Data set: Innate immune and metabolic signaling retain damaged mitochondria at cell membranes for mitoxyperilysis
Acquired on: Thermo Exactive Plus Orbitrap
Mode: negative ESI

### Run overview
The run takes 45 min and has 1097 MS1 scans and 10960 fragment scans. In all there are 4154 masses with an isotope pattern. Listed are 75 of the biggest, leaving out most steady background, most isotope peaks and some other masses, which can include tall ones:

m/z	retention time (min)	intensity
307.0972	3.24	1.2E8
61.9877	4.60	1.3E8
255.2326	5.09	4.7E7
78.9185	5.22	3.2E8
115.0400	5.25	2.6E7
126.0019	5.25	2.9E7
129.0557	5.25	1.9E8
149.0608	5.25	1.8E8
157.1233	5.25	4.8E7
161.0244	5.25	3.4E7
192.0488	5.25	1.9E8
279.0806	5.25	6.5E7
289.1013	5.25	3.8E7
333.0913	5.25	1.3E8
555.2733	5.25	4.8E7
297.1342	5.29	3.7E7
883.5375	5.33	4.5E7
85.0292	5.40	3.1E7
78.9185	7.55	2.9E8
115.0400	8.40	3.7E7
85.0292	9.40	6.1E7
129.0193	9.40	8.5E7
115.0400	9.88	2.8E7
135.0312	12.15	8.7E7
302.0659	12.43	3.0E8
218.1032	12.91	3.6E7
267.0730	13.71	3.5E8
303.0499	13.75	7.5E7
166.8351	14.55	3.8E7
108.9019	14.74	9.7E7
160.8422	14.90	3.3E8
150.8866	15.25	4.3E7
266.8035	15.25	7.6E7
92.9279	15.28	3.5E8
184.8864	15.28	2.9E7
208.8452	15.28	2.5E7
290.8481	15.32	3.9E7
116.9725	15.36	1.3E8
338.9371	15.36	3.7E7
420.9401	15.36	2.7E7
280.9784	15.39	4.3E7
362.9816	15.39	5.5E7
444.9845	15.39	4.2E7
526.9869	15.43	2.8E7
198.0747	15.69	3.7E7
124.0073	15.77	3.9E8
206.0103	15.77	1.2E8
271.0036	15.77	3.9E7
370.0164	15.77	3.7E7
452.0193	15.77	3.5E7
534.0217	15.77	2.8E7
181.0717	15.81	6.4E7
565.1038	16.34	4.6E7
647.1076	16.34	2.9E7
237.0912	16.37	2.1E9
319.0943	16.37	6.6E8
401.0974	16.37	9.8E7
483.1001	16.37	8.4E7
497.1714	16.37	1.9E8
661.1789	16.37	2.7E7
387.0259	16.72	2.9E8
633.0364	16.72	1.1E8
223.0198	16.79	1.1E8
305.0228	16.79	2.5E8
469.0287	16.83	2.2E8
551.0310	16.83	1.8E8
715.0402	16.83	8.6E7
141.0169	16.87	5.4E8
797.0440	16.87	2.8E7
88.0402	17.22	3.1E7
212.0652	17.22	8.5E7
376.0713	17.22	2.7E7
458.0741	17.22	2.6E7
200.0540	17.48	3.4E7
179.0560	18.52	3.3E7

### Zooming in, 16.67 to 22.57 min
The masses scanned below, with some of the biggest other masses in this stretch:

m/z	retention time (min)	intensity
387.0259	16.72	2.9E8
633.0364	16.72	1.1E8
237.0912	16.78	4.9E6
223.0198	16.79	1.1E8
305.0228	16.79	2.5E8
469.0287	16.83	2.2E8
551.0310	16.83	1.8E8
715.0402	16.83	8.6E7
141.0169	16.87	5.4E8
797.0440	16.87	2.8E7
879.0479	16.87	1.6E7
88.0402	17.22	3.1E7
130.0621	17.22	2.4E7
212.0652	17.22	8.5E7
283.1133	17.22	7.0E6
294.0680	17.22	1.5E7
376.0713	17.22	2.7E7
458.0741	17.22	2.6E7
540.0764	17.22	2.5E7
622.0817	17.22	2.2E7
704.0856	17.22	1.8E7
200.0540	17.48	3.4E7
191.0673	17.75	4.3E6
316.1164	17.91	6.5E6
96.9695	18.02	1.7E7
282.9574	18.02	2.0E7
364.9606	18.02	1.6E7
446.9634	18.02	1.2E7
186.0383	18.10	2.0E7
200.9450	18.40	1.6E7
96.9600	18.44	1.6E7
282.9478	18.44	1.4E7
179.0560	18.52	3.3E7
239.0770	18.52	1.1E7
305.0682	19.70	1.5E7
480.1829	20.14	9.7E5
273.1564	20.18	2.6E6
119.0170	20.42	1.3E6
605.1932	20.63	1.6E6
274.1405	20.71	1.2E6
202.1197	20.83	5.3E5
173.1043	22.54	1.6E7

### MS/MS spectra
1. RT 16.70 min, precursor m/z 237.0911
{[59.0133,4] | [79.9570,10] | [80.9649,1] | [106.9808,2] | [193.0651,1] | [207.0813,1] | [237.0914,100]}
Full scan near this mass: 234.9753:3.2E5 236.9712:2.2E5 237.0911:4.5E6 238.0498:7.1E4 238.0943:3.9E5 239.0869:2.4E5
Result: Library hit: 4-(2-Hydroxyethyl)-1-piperazineethanesulfonic acid; C8H18N2O4S; [M-H]-; O=S(=O)([O-])CCN1CC[NH+](CCO)CC1. Class: Diazinanes.
Peak formulas, by exact mass:
m/z 80.9649 HO3S-
m/z 106.9808 C2H3O3S-
m/z 193.0651 C6H13N2O3S- loss of C2H4O
m/z 207.0813 C7H15N2O3S- loss of CH2O
m/z 237.0914 C8H17N2O4S- (precursor)

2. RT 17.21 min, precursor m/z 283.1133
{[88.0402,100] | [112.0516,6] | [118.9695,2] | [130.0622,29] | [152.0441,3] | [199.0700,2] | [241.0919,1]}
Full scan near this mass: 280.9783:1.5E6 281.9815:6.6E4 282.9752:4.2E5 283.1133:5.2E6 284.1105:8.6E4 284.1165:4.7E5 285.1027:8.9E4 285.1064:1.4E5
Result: Fragments with one fitting formula: 112.0516 C4H6N3O-, 88.0402 C3H6NO2-.

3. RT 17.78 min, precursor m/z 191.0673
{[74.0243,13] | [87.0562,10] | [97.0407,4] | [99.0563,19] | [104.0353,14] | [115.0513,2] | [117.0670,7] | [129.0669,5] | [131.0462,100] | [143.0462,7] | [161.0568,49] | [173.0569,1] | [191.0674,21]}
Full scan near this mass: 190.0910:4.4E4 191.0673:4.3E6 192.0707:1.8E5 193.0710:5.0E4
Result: The ion is C6H11N2O5-. Confidence 1.00. Class: Carboxylic acids and derivatives.
Peak formulas, by exact mass:
m/z 74.0243 C2H4NO2-
m/z 87.0562 C3H7N2O-
m/z 97.0407 C4H5N2O- loss of C2H6O4
m/z 99.0563 C4H7N2O- loss of C2H4O4
m/z 104.0353 C3H6NO3- loss of C3H5NO2
m/z 117.0670 C4H9N2O2- loss of C2H2O3
m/z 129.0669 C5H9N2O2- loss of CH2O3
m/z 131.0462 C4H7N2O3- loss of C2H4O2
m/z 143.0462 C5H7N2O3- loss of CH4O2
m/z 161.0568 C5H9N2O4- loss of CH2O
m/z 191.0674 C6H11N2O5- (precursor)

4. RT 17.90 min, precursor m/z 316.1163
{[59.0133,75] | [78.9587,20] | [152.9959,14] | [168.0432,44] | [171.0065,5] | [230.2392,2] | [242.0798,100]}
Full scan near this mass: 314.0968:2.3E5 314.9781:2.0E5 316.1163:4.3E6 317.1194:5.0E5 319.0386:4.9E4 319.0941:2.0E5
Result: C8H20NO6P, seen as [M+CH3COO]-; assigned to Glycero-3-phosphocholine, C[N+](C)(C)CCOP(=O)([O-])OCC(O)CO. Confidence 0.99. Class: Glycerophospholipids.
Ranked candidates for C8H20NO6P [M+CH3COO]-:
Glycero-3-phosphocholine, C[N+](C)(C)CCOP(=O)([O-])OCC(O)CO: 0.99
other: 0.01
Peak formulas, by exact mass:
m/z 59.0133 C2H3O2-
m/z 78.9587 O3P- metaphosphate
m/z 152.9959 C3H6O5P- glycerophosphate minus water
m/z 168.0432 C4H11NO4P-
m/z 171.0065 C3H8O6P-
m/z 242.0798 C7H17NO6P- (*[N+](C)(C)CCOP(=O)([O-])OCC(O)CO)

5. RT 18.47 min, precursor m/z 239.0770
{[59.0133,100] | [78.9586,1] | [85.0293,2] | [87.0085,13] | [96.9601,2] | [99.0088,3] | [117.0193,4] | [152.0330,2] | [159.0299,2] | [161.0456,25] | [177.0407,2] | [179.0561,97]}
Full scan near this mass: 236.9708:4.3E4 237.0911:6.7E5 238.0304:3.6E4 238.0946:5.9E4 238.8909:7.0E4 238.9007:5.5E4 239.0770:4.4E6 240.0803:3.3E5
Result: The ion is C8H15O8-. Confidence 1.00. Class: Organooxygen compounds.
Peak formulas, by exact mass:
m/z 59.0133 C2H3O2-
m/z 87.0085 C3H3O3-
m/z 117.0193 C4H5O4-
m/z 161.0456 C6H9O5- loss of C2H6O3
m/z 179.0561 C6H11O6- loss of C2H4O2

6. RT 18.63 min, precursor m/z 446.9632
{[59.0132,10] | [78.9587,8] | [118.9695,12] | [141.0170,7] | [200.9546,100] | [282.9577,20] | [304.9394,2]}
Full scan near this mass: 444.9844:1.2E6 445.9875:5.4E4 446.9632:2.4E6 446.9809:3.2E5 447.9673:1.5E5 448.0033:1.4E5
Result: Likely inorganic or metal-containing ion. Confidence 0.80.

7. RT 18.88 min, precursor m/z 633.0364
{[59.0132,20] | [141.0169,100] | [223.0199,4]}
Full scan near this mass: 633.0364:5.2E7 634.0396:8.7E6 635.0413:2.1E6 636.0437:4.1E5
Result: Probably not a sample metabolite as such: salt cluster ion, C16H24O16Na7-. Confidence 0.83.

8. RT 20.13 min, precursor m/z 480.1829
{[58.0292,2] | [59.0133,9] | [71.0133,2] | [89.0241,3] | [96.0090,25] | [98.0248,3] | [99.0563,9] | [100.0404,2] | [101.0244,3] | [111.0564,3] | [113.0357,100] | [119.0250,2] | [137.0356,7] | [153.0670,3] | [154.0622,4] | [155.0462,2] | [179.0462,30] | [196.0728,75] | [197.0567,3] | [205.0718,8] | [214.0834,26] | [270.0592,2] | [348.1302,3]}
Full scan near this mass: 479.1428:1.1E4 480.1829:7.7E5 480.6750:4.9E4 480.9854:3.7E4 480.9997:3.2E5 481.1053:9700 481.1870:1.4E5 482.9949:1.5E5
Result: The ion is C18H30N3O12-. Confidence 0.93. Class: Fatty Acyls.
Peak formulas, by exact mass:
m/z 59.0133 C2H3O2-
m/z 96.0090 C4H2NO2-
m/z 99.0563 C4H7N2O-
m/z 113.0357 C4H5N2O2-
m/z 137.0356 C6H5N2O2-
m/z 179.0462 C8H7N2O3-
m/z 196.0728 C8H10N3O3-
m/z 205.0718 C8H13O6-
m/z 214.0834 C8H12N3O4-

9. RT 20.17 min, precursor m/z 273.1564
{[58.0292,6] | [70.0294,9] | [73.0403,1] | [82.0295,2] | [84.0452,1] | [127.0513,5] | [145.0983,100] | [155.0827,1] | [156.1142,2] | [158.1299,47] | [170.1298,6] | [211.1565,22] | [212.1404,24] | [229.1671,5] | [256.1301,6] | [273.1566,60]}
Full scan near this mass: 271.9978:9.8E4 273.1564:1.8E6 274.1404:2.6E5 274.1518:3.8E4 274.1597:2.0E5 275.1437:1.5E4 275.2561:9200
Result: The ion is C11H21N4O4-. Confidence 1.00. Class: Carboxylic acids and derivatives.
Peak formulas, by exact mass:
m/z 58.0292 C2H4NO-
m/z 70.0294 C3H4NO-
m/z 127.0513 C5H7N2O2-
m/z 145.0983 C6H13N2O2-
m/z 158.1299 C7H16N3O-
m/z 170.1298 C8H16N3O-
m/z 211.1565 C10H19N4O- loss of CH2O3
m/z 212.1404 C10H18N3O2- loss of CH3NO2
m/z 229.1671 C10H21N4O2- loss of CO2
m/z 256.1301 C11H18N3O4- loss of NH3
m/z 273.1566 C11H21N4O4- (precursor)

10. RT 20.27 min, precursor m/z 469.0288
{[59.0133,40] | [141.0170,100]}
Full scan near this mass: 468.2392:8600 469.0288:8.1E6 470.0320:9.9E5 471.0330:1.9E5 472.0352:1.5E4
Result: Probably not a sample metabolite as such: salt cluster ion, C12H18O12Na5-. Confidence 0.92.

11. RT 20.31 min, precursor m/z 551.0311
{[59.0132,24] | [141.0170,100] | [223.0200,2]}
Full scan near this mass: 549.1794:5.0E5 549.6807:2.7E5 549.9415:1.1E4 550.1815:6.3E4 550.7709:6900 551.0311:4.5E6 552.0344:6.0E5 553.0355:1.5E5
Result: Probably not a sample metabolite as such: salt cluster ion, C14H21O14Na6-. Confidence 0.94.

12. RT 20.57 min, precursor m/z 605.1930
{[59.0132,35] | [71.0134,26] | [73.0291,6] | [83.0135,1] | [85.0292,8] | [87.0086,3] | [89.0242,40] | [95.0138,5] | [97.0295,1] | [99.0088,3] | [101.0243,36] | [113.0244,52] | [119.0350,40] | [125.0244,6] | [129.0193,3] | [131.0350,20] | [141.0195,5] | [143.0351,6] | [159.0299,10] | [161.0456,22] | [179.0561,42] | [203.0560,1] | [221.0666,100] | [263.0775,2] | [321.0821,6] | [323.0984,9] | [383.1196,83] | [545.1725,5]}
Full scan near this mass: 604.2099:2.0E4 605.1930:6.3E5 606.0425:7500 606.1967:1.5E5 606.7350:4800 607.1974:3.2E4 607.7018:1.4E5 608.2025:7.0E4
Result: The ion is C22H37O19-. Confidence 0.99. Class: Organooxygen compounds.
Peak formulas, by exact mass:
m/z 59.0132 C2H3O2-
m/z 71.0134 C3H3O2-
m/z 73.0291 C3H5O2-
m/z 85.0292 C4H5O2-
m/z 89.0242 C3H5O3-
m/z 95.0138 C5H3O2-
m/z 101.0243 C4H5O3-
m/z 113.0244 C5H5O3-
m/z 119.0350 C4H7O4-
m/z 125.0244 C6H5O3-
m/z 131.0350 C5H7O4-
m/z 141.0195 C6H5O4-
m/z 143.0351 C6H7O4-
m/z 159.0299 C6H7O5-
m/z 161.0456 C6H9O5-
m/z 179.0561 C6H11O6-
m/z 221.0666 C8H13O7-
m/z 321.0821 C12H17O10-
m/z 323.0984 C12H19O10-
m/z 383.1196 C14H23O12-
m/z 545.1725 C20H33O17- loss of C2H4O2

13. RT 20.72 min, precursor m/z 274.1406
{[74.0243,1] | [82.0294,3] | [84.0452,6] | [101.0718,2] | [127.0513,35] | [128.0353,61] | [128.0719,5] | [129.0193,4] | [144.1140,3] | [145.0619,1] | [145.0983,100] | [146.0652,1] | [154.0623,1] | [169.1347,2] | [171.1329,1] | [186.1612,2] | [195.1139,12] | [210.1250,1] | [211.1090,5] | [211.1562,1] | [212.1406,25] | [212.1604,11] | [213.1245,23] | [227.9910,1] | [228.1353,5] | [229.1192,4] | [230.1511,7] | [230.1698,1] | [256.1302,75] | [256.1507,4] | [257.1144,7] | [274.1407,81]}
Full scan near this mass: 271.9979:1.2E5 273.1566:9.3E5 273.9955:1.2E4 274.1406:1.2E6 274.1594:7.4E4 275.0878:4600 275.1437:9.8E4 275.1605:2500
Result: The ion is C11H20N3O5-. Confidence 1.00. Class: Carboxylic acids and derivatives.
Peak formulas, by exact mass:
m/z 84.0452 C4H6NO-
m/z 127.0513 C5H7N2O2-
m/z 128.0353 C5H6NO3-
m/z 128.0719 C6H10NO2-
m/z 145.0983 C6H13N2O2-
m/z 195.1139 C10H15N2O2- loss of CH5NO3
m/z 211.1090 C10H15N2O3- loss of CH5NO2
m/z 212.1406 C10H18N3O2- loss of CH2O3
m/z 213.1245 C10H17N2O3- loss of CH3NO2
m/z 228.1353 C10H18N3O3- loss of CH2O2
m/z 230.1511 C10H20N3O3- loss of CO2
m/z 256.1302 C11H18N3O4- loss of H2O
m/z 257.1144 C11H17N2O5- loss of NH3
m/z 274.1407 C11H20N3O5- (precursor)

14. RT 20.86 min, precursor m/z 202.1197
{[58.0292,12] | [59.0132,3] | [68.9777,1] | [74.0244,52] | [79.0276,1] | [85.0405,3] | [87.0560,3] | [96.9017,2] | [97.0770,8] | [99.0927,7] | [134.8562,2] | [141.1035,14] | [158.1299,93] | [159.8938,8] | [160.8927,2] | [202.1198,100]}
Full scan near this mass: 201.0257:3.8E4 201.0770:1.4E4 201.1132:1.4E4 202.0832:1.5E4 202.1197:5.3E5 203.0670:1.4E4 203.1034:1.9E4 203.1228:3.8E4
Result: The ion is C8H16N3O3-. Confidence 1.00. Class: Carboxylic acids and derivatives.
Peak formulas, by exact mass:
m/z 58.0292 C2H4NO-
m/z 74.0244 C2H4NO2-
m/z 97.0770 C5H9N2-
m/z 99.0927 C5H11N2-
m/z 141.1035 C7H13N2O- loss of CH3NO2
m/z 158.1299 C7H16N3O- loss of CO2
m/z 202.1198 C8H16N3O3- (precursor)

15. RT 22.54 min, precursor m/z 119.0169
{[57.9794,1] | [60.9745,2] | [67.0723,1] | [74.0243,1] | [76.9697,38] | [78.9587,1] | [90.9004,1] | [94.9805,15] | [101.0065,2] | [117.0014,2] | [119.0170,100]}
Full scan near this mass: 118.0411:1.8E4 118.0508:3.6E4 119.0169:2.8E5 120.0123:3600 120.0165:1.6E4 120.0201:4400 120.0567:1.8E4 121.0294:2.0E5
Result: Likely inorganic or metal-containing ion. Confidence 0.80.

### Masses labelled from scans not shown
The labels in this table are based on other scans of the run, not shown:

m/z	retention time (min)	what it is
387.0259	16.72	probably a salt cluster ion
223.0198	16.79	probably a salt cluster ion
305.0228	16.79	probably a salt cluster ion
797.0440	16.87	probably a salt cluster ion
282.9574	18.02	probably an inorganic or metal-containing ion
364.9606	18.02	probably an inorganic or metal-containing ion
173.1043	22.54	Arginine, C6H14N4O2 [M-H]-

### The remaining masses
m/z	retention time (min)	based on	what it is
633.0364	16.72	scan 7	probably a salt cluster ion
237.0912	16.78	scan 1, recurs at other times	putatively 4-(2-Hydroxyethyl)-1-piperazineethanesulfonic acid, C8H18N2O4S [M-H]-, usually a lab contaminant (perhaps background, or a peak's tail)
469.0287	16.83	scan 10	probably a salt cluster ion
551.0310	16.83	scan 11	probably a salt cluster ion
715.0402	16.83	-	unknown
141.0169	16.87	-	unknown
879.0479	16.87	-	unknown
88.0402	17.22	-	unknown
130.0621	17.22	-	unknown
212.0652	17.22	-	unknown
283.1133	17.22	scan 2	unknown
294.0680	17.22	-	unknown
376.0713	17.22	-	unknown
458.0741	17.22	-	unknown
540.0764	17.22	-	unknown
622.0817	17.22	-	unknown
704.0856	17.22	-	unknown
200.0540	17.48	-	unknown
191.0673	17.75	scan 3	C6H11N2O5-
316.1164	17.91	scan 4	Glycero-3-phosphocholine, C8H20NO6P [M+CH3COO]-
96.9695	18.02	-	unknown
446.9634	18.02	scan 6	probably an inorganic or metal-containing ion
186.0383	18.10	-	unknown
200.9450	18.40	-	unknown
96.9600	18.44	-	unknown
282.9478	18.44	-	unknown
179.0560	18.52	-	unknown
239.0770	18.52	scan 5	C8H15O8-
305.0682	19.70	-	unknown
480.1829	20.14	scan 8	C18H30N3O12-
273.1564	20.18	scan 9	C11H21N4O4-
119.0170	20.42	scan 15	probably an inorganic or metal-containing ion
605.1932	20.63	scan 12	C22H37O19-
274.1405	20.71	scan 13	C11H20N3O5-
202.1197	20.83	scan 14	C8H16N3O3-